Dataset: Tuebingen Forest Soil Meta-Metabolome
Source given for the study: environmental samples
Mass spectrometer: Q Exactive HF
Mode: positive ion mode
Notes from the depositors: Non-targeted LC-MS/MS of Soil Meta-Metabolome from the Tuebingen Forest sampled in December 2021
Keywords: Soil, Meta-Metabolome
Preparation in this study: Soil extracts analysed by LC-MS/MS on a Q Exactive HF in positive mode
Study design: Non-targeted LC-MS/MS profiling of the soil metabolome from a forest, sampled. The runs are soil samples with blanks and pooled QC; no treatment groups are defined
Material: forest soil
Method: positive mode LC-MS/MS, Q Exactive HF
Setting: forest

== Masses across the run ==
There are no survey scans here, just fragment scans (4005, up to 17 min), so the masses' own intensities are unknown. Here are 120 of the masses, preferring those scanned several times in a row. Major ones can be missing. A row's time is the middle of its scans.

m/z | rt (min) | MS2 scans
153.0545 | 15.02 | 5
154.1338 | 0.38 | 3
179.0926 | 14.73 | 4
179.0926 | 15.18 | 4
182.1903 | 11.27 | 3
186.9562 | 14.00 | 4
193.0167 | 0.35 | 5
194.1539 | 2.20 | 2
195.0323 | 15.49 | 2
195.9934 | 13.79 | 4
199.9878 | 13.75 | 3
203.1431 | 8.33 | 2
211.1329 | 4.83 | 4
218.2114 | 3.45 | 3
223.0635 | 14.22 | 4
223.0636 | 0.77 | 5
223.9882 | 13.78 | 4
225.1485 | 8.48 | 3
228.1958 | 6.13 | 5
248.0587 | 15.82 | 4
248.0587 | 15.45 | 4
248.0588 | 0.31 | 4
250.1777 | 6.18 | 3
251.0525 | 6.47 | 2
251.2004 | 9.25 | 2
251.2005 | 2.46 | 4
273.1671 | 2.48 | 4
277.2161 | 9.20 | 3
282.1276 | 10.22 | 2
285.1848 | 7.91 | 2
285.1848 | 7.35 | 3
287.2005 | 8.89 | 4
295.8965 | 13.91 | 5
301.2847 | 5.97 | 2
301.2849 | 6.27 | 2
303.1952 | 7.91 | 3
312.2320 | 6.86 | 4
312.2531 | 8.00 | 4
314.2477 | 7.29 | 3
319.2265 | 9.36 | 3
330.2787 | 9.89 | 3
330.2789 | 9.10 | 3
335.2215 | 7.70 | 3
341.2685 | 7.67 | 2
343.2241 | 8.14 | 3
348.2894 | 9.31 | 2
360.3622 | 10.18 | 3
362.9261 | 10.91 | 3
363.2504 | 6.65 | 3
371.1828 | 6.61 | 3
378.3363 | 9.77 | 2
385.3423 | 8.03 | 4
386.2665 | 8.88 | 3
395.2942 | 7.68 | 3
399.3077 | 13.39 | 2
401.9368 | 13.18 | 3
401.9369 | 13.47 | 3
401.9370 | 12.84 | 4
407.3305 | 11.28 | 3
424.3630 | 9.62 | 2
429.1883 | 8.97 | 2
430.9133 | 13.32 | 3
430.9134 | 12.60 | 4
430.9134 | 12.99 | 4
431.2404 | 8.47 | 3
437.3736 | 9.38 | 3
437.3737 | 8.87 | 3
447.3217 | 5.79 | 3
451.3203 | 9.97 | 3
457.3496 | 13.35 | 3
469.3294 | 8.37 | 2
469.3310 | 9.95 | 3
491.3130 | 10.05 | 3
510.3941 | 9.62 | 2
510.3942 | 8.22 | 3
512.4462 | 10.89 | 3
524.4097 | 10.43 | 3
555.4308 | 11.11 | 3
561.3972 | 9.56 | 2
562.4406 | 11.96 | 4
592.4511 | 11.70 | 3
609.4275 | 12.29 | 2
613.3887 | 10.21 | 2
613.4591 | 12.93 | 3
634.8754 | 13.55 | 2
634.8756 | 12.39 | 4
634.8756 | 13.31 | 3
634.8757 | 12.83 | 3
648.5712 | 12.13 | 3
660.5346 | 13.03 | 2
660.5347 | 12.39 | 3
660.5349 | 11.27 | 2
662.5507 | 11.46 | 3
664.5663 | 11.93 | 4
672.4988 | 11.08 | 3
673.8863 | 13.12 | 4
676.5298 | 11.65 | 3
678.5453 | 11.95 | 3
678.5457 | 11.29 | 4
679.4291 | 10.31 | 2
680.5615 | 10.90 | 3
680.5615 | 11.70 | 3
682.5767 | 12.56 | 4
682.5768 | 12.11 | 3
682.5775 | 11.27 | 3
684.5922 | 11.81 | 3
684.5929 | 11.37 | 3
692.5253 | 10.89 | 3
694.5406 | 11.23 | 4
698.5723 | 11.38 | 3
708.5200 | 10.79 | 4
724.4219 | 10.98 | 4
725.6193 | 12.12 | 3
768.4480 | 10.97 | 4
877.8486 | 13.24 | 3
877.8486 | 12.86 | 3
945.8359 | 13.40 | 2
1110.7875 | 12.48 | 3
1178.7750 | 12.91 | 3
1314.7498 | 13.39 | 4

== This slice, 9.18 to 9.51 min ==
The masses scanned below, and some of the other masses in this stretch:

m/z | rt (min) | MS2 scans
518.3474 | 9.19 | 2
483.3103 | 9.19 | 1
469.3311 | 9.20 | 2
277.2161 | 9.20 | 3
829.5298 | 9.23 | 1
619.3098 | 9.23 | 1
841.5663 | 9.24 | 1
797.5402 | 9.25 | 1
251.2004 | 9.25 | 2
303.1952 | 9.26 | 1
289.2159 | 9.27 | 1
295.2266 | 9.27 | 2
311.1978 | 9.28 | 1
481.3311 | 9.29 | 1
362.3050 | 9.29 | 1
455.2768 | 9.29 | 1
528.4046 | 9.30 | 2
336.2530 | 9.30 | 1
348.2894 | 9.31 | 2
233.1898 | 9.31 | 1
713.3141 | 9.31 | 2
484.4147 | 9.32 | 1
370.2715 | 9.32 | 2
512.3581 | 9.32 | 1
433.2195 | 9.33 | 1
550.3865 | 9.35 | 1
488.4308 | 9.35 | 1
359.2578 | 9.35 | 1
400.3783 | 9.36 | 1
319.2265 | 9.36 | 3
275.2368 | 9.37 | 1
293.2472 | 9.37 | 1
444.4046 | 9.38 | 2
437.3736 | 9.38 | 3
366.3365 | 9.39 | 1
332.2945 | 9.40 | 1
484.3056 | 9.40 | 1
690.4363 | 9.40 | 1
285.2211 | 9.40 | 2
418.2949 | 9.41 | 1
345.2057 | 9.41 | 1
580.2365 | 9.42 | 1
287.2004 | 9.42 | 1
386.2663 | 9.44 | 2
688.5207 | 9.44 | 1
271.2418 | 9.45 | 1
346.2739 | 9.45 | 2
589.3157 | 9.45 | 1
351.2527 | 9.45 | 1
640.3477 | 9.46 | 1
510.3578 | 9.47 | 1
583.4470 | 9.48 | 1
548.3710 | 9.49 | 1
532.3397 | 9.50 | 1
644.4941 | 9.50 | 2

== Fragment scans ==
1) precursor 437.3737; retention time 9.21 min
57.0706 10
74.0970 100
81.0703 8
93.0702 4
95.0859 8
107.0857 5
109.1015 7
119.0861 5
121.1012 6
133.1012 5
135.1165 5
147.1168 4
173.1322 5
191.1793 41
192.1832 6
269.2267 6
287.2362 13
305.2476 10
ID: Composition C26H49N2O3+; not identified further. Another ion of the same compound would help confirm this. Confidence 0.93.
Assigned peaks:
  57.0706 = C4H9+
  74.0970 = C4H12N+
  81.0703 = C6H9+
  93.0702 = C7H9+
  95.0859 = C7H11+
  107.0857 = C8H11+
  109.1015 = C8H13+
  119.0861 = C9H11+
  147.1168 = C11H15+
  173.1322 = C13H17+
  191.1793 = C14H23+
  305.2476 = C20H33O2+

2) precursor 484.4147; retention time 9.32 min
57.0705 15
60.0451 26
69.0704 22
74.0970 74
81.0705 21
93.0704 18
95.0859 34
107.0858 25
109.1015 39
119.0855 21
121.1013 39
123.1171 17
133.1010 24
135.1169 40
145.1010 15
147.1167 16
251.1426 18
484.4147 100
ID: Composition C32H54NO2+; not identified further. Confidence 0.99. Class: Prenol lipids.
Assigned peaks:
  57.0705 = C4H9+
  60.0451 = C2H6NO+
  69.0704 = C5H9+
  74.0970 = C4H12N+
  81.0705 = C6H9+
  93.0704 = C7H9+
  95.0859 = C7H11+
  107.0858 = C8H11+
  109.1015 = C8H13+
  119.0855 = C9H11+
  123.1171 = C9H15+
  145.1010 = C11H13+
  147.1167 = C11H15+
  251.1426 = C18H19O+
  484.4147 = C32H54NO2+ precursor

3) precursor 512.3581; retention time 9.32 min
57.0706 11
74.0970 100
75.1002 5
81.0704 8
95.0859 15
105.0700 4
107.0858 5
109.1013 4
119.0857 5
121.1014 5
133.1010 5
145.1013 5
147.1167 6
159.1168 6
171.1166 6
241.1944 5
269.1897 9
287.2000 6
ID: Ion formula probably C28H50NO7+. Another ion of the same compound would help confirm this. Confidence 0.76.
Assigned peaks:
  57.0706 = C4H9+
  74.0970 = C4H12N+
  81.0704 = C6H9+
  95.0859 = C7H11+
  105.0700 = C8H9+
  107.0858 = C8H11+
  109.1013 = C8H13+
  119.0857 = C9H11+
  145.1013 = C11H13+
  147.1167 = C11H15+
  159.1168 = C12H15+
  171.1166 = C13H15+
  241.1944 = C18H25+
  269.1897 = C19H25O+

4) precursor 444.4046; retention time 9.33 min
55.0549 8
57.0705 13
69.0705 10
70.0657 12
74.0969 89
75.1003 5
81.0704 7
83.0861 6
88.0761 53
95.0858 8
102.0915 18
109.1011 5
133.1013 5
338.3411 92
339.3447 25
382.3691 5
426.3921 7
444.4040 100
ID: Ion formula probably C26H54NO4+. Confidence 0.78.
Assigned peaks:
  55.0549 = C4H7+
  57.0705 = C4H9+
  69.0705 = C5H9+
  81.0704 = C6H9+
  83.0861 = C6H11+
  95.0858 = C7H11+
  109.1011 = C8H13+
  338.3411 = C22H44NO+
  382.3691 = C24H48NO2+ (C2H6O2 lost)
  444.4040 = C26H54NO4+ precursor

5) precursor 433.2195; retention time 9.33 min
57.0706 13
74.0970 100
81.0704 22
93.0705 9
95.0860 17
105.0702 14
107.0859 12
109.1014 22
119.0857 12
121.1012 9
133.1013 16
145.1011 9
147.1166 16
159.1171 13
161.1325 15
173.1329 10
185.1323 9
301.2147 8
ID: Ion formula probably C22H34NaO7+. Another ion of the same compound would help confirm this. Confidence 0.88.
Assigned peaks:
  57.0706 = C4H9+
  81.0704 = C6H9+
  93.0705 = C7H9+
  95.0860 = C7H11+
  105.0702 = C8H9+
  107.0859 = C8H11+
  109.1014 = C8H13+
  119.0857 = C9H11+
  145.1011 = C11H13+
  147.1166 = C11H15+
  159.1171 = C12H15+
  161.1325 = C12H17+
  173.1329 = C13H17+
  185.1323 = C14H17+
  301.2147 = C18H30NaO2+

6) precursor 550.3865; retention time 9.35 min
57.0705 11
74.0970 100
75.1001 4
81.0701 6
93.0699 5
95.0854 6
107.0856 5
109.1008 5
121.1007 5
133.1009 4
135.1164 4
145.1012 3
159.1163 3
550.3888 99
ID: Ion formula probably C33H53NNaO4+. Another ion of the same compound would help confirm this. Confidence 0.75.
Assigned peaks:
  57.0705 = C4H9+
  74.0970 = C4H12N+
  81.0701 = C6H9+
  93.0699 = C7H9+
  95.0854 = C7H11+
  107.0856 = C8H11+
  109.1008 = C8H13+
  550.3888 = C33H53NNaO4+ precursor

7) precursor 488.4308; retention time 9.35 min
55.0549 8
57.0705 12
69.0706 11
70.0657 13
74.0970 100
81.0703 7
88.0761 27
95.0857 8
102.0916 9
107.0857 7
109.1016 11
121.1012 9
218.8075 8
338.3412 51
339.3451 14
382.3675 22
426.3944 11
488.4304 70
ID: Ion formula probably C28H58NO5+. Confidence 0.80.
Assigned peaks:
  55.0549 = C4H7+
  57.0705 = C4H9+
  69.0706 = C5H9+
  70.0657 = C4H8N+
  74.0970 = C4H12N+
  81.0703 = C6H9+
  88.0761 = C4H10NO+
  95.0857 = C7H11+
  102.0916 = C5H12NO+
  107.0857 = C8H11+
  109.1016 = C8H13+
  338.3412 = C22H44NO+
  382.3675 = C24H48NO2+
  426.3944 = C26H52NO3+ (C2H6O2 lost)
  488.4304 = C28H58NO5+ precursor

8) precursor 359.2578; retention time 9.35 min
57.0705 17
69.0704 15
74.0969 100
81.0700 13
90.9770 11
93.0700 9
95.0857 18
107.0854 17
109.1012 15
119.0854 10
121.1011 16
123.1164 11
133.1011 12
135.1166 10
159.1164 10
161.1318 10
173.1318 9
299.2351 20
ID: Ion formula probably C23H35O3+. Confidence 0.88.
Assigned peaks:
  57.0705 = C4H9+
  69.0704 = C5H9+
  81.0700 = C6H9+
  93.0700 = C7H9+
  95.0857 = C7H11+
  107.0854 = C8H11+
  109.1012 = C8H13+
  119.0854 = C9H11+
  123.1164 = C9H15+
  159.1164 = C12H15+
  161.1318 = C12H17+
  173.1318 = C13H17+

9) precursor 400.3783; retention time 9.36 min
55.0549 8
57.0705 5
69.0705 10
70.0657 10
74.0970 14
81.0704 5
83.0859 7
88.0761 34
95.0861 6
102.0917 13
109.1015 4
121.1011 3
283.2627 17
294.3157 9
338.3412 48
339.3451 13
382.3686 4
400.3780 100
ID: Composition C24H50NO3+; not identified further. Confidence 1.00.
Assigned peaks:
  55.0549 = C4H7+
  57.0705 = C4H9+
  69.0705 = C5H9+
  70.0657 = C4H8N+
  74.0970 = C4H12N+
  81.0704 = C6H9+
  83.0859 = C6H11+
  88.0761 = C4H10NO+
  95.0861 = C7H11+
  102.0917 = C5H12NO+
  109.1015 = C8H13+
  283.2627 = C18H35O2+
  294.3157 = C20H40N+
  338.3412 = C22H44NO+ (C2H6O2 lost)
  382.3686 = C24H48NO2+ (H2O lost)
  400.3780 = C24H50NO3+ precursor
Chance of each structure:
  CCCCCCCCC=CCCCCCCCCN(CCO)CCOCCO as [M+H]+ (0.34)
  tris(2-hydroxyethyl)-[(Z)-octadec-9-enyl]azanium, CCCCCCCCC=CCCCCCCCC[N+](CCO)(CCO)CCO as [M]+ (0.04)
  not listed (0.62)

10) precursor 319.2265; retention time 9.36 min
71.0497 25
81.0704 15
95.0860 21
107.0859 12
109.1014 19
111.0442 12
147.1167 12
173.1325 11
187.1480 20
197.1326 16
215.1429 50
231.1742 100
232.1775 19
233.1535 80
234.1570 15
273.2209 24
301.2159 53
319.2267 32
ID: Composition C20H31O3+; not identified further. Confidence 1.00.
Assigned peaks:
  71.0497 = C4H7O+
  81.0704 = C6H9+
  95.0860 = C7H11+
  107.0859 = C8H11+
  109.1014 = C8H13+
  111.0442 = C6H7O2+
  147.1167 = C11H15+
  173.1325 = C13H17+
  187.1480 = C14H19+
  215.1429 = C15H19O+
  231.1742 = C16H23O+ (C4H8O2 lost)
  233.1535 = C15H21O2+ (C5H10O lost)
  273.2209 = C19H29O+ (CH2O2 lost)
  301.2159 = C20H29O2+ (H2O lost)
  319.2267 = C20H31O3+ precursor

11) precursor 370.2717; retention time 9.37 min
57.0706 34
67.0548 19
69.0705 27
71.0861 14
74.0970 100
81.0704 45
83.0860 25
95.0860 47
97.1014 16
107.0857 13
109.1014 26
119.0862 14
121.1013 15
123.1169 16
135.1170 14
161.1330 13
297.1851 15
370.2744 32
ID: Composition C22H37NNaO2+; not identified further. Another ion of the same compound would help confirm this. Confidence 0.91.
Assigned peaks:
  57.0706 = C4H9+
  67.0548 = C5H7+
  69.0705 = C5H9+
  71.0861 = C5H11+
  74.0970 = C4H12N+
  81.0704 = C6H9+
  83.0860 = C6H11+
  95.0860 = C7H11+
  97.1014 = C7H13+
  107.0857 = C8H11+
  109.1014 = C8H13+
  119.0862 = C9H11+
  123.1169 = C9H15+
  161.1330 = C12H17+
  370.2744 = C22H37NNaO2+ precursor

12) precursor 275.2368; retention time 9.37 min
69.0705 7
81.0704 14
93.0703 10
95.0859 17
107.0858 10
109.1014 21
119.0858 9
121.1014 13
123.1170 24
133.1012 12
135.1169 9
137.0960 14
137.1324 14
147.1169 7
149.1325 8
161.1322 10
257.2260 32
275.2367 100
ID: Composition C19H31O+; not identified further. Confidence 1.00.
Assigned peaks:
  69.0705 = C5H9+
  81.0704 = C6H9+
  93.0703 = C7H9+
  95.0859 = C7H11+
  107.0858 = C8H11+
  109.1014 = C8H13+
  119.0858 = C9H11+
  123.1170 = C9H15+
  137.0960 = C9H13O+
  137.1324 = C10H17+
  147.1169 = C11H15+
  149.1325 = C11H17+
  161.1322 = C12H17+
  257.2260 = C19H29+ (H2O lost)
  275.2367 = C19H31O+ precursor

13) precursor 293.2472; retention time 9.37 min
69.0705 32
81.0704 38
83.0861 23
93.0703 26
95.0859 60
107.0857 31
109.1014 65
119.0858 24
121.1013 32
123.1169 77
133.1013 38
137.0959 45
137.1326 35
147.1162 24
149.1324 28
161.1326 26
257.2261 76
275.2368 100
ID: C19H33O2+; most likely C19H32O2 as [M+H]+. No structure assigned. Confidence 0.89.
Assigned peaks:
  69.0705 = C5H9+
  81.0704 = C6H9+
  83.0861 = C6H11+
  93.0703 = C7H9+
  95.0859 = C7H11+
  107.0857 = C8H11+
  109.1014 = C8H13+
  119.0858 = C9H11+
  123.1169 = C9H15+
  137.0959 = C9H13O+
  137.1326 = C10H17+
  147.1162 = C11H15+
  149.1324 = C11H17+
  161.1326 = C12H17+
  257.2261 = C19H29+ (2 H2O lost)
  275.2368 = C19H31O+ (H2O lost)
Chance of each structure for C19H32O2 [M+H]+:
  CC1(C)CCCC2(C)C1CCC1(O)CC(=CCO)CCC12 (0.07)
  CCC1(C)CCC2=C(O1)C(O)CC1C(C)(C)CCCC21C (0.04)
  Androstane-3,17-diol, CC12CCC3C(CCC4CC(O)CCC43C)C1CCC2O (0.03)
  not listed (0.86)

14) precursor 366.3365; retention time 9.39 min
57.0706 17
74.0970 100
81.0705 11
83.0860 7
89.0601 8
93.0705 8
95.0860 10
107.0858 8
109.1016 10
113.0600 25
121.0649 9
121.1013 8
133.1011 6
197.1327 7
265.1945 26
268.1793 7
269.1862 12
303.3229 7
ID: Ion formula probably C23H44NO2+. Confidence 0.59.
Assigned peaks:
  57.0706 = C4H9+
  74.0970 = C4H12N+
  81.0705 = C6H9+
  83.0860 = C6H11+
  93.0705 = C7H9+
  95.0860 = C7H11+
  107.0858 = C8H11+
  109.1016 = C8H13+
  113.0600 = C6H9O2+
  121.0649 = C8H9O+

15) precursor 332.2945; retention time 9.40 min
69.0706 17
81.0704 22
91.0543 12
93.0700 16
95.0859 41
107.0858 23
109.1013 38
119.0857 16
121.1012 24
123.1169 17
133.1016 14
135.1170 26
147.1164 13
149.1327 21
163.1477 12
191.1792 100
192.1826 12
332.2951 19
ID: C22H38NO+; most likely C22H37NO as [M+H]+. No structure assigned. This scan alone may not settle the call. Confidence 0.72.
Assigned peaks:
  69.0706 = C5H9+
  81.0704 = C6H9+
  91.0543 = C7H7+
  93.0700 = C7H9+
  95.0859 = C7H11+
  107.0858 = C8H11+
  109.1013 = C8H13+
  119.0857 = C9H11+
  123.1169 = C9H15+
  147.1164 = C11H15+
  149.1327 = C11H17+
  163.1477 = C12H19+
  191.1792 = C14H23+
  332.2951 = C22H38NO+ precursor

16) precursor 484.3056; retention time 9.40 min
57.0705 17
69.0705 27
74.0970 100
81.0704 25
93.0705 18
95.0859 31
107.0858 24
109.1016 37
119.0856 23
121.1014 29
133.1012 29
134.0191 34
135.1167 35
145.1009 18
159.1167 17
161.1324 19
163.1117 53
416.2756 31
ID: Ion formula probably C29H42NO5+. Confidence 0.57.
Assigned peaks:
  57.0705 = C4H9+
  69.0705 = C5H9+
  74.0970 = C4H12N+
  81.0704 = C6H9+
  93.0705 = C7H9+
  95.0859 = C7H11+
  107.0858 = C8H11+
  109.1016 = C8H13+
  119.0856 = C9H11+
  145.1009 = C11H13+
  159.1167 = C12H15+
  161.1324 = C12H17+
  163.1117 = C11H15O+

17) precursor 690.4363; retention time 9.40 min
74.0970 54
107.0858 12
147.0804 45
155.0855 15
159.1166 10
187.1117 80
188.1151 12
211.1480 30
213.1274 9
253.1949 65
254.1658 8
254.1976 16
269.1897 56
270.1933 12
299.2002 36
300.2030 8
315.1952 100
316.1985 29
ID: Fragments with one fitting formula: 159.1166 C12H15+, 155.0855 C12H11+, 107.0858 C8H11+.

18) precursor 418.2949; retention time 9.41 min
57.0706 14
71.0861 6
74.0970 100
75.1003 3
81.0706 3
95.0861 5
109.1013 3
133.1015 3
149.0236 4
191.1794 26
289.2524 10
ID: Composition C25H40NO4+; not identified further. Confidence 0.99.
Assigned peaks:
  57.0706 = C4H9+
  71.0861 = C5H11+
  95.0861 = C7H11+
  149.0236 = C8H5O3+
  191.1794 = C14H23+
  289.2524 = C20H33O+

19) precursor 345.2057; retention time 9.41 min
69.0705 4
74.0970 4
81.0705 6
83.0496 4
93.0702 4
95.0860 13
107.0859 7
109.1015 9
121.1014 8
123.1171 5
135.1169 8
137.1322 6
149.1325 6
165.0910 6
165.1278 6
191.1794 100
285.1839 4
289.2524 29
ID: Ion formula probably C21H29O4+. Confidence 0.60.
Assigned peaks:
  69.0705 = C5H9+
  81.0705 = C6H9+
  83.0496 = C5H7O+
  95.0860 = C7H11+
  107.0859 = C8H11+
  109.1015 = C8H13+
  123.1171 = C9H15+
  137.1322 = C10H17+
  149.1325 = C11H17+
  165.0910 = C10H13O2+
  165.1278 = C11H17O+
  191.1794 = C14H23+

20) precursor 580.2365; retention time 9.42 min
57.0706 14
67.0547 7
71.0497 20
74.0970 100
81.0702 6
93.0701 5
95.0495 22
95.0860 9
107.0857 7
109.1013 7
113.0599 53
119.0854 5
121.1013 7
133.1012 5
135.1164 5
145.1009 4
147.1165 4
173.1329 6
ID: Fragments with one fitting formula: 173.1329 C13H17+, 119.0854 C9H11+, 113.0599 C6H9O2+, 109.1013 C8H13+, 107.0857 C8H11+, 95.0860 C7H11+, 95.0495 C6H7O+, 93.0701 C7H9+, 81.0702 C6H9+, 74.0970 C4H12N+, 71.0497 C4H7O+, 67.0547 C5H7+. Candidate ion formulas, none certain: C26H39NNaO12+, score 0.26.

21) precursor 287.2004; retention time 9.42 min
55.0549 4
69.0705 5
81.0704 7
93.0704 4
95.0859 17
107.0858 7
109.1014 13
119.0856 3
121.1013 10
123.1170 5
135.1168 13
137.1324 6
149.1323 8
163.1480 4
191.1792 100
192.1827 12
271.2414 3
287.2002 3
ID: Composition C19H27O2+; not identified further. Confidence 0.90.
Assigned peaks:
  55.0549 = C4H7+
  69.0705 = C5H9+
  81.0704 = C6H9+
  95.0859 = C7H11+
  107.0858 = C8H11+
  109.1014 = C8H13+
  123.1170 = C9H15+
  137.1324 = C10H17+
  149.1323 = C11H17+
  191.1792 = C14H23+ (C5H4O2 lost)
  287.2002 = C19H27O2+ precursor
Chance of each structure for C19H28O3 [M+H-H2O]+:
  CC(=COC1C=C(C)C(=O)O1)CCC1=C(C)CCCC1(C)C (in silico) (0.13)
  CC(=COC1C=C(C)C(=O)O1)CCC12CC1(C)CCCC2C (0.04)
  not listed (0.83)

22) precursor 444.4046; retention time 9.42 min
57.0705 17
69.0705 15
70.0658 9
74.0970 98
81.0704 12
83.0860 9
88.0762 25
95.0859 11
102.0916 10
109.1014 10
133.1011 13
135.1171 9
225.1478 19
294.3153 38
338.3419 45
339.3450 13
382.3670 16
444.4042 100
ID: Ion formula probably C26H54NO4+. Confidence 0.78.
Assigned peaks:
  57.0705 = C4H9+
  69.0705 = C5H9+
  81.0704 = C6H9+
  83.0860 = C6H11+
  95.0859 = C7H11+
  109.1014 = C8H13+
  294.3153 = C20H40N+
  338.3419 = C22H44NO+
  444.4042 = C26H54NO4+ precursor

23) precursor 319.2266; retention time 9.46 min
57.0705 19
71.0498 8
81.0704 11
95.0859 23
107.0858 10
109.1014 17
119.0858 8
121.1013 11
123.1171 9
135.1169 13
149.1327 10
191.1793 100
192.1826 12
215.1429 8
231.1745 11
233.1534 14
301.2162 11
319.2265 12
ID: Composition C20H31O3+; not identified further. Confidence 1.00.
Assigned peaks:
  57.0705 = C4H9+
  71.0498 = C4H7O+
  81.0704 = C6H9+
  95.0859 = C7H11+
  107.0858 = C8H11+
  109.1014 = C8H13+
  119.0858 = C9H11+
  123.1171 = C9H15+
  149.1327 = C11H17+
  191.1793 = C14H23+
  215.1429 = C15H19O+
  231.1745 = C16H23O+ (C4H8O2 lost)
  233.1534 = C15H21O2+ (C5H10O lost)
  301.2162 = C20H29O2+ (H2O lost)
  319.2265 = C20H31O3+ precursor

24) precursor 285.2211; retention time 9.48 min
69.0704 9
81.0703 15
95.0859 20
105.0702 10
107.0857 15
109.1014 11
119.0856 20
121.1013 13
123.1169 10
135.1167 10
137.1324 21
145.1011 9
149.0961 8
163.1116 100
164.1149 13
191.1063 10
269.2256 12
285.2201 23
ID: Composition C20H29O+; not identified further. Confidence 1.00. Class: Prenol lipids.
Assigned peaks:
  69.0704 = C5H9+
  81.0703 = C6H9+
  95.0859 = C7H11+
  105.0702 = C8H9+
  107.0857 = C8H11+
  109.1014 = C8H13+
  119.0856 = C9H11+
  123.1169 = C9H15+
  137.1324 = C10H17+
  145.1011 = C11H13+
  149.0961 = C10H13O+
  163.1116 = C11H15O+
  285.2201 = C20H29O+ precursor

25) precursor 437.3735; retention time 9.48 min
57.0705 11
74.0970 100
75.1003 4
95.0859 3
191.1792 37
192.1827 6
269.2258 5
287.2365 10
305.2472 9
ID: Candidate ion formulas, none certain: C26H49N2O3+, score 0.73. If right, neutral C26H48N2O3, [M+H]+. Assuming C26H49N2O3+: assigned ions: 305.2472 C20H33O2+, 191.1792 C14H23+, 74.0970 C4H12N+, 57.0705 C4H9+.

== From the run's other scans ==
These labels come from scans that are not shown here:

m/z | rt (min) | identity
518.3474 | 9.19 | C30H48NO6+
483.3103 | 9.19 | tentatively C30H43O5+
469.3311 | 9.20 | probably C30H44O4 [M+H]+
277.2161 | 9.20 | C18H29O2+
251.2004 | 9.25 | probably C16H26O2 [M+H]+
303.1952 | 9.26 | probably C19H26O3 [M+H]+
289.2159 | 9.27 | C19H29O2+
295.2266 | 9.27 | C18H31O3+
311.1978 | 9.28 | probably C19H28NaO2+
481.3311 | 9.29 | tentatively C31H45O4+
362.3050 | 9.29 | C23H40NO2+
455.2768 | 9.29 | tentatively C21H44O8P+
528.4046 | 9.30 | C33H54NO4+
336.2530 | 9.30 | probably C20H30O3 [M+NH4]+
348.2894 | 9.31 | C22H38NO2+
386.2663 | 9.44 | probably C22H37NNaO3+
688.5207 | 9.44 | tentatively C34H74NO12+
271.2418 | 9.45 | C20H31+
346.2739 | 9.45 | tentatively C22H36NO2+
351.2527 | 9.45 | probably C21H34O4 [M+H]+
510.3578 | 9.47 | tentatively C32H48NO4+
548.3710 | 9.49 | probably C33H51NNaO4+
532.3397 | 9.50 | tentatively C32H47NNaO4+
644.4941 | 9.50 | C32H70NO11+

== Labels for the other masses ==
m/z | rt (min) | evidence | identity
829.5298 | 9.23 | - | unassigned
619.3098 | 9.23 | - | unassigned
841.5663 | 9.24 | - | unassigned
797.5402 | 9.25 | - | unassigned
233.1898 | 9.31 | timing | probably [M+H-H2O]+ of the molecule that gives 251.2004 (C16H26O2)
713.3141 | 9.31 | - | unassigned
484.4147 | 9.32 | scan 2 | C32H54NO2+
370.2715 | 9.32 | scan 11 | probably C22H37NNaO2+
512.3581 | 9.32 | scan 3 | tentatively C28H50NO7+
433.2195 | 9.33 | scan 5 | tentatively C22H34NaO7+
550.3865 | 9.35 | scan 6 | tentatively C33H53NNaO4+
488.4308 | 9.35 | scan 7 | tentatively C28H58NO5+
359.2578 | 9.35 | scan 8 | tentatively C23H35O3+
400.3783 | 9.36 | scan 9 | C24H50NO3+
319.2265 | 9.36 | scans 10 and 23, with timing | probably [M+H]+ of the molecule that gives 336.2530 (C20H30O3)
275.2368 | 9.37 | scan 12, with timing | probably [M+H-H2O]+ of the molecule that gives 293.2472 (C19H32O2)
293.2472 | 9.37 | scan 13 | probably C19H32O2 [M+H]+
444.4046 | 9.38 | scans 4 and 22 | tentatively C26H54NO4+
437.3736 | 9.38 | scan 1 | probably C26H49N2O3+
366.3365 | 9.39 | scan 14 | tentatively C23H44NO2+
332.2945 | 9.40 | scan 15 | probably C22H37NO [M+H]+
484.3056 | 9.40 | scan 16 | tentatively C29H42NO5+
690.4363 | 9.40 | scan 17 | unassigned
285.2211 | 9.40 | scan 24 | C20H29O+
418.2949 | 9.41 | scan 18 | C25H40NO4+
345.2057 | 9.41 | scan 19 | tentatively C21H29O4+
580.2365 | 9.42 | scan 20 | unassigned
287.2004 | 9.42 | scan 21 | C19H27O2+
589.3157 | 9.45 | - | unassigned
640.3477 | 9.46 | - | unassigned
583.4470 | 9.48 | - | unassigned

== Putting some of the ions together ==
- At 9.25 min, 2 masses probably come from one molecule, C16H26O2: 251.2004 [M+H]+ and 233.1898 [M+H-H2O]+.
- At 9.30 min, 2 masses probably come from one molecule, C20H30O3: 336.2530 [M+NH4]+ and 319.2265 [M+H]+.
- At 9.37 min, 2 masses probably come from one molecule, C19H32O2: 293.2472 [M+H]+ and 275.2368 [M+H-H2O]+.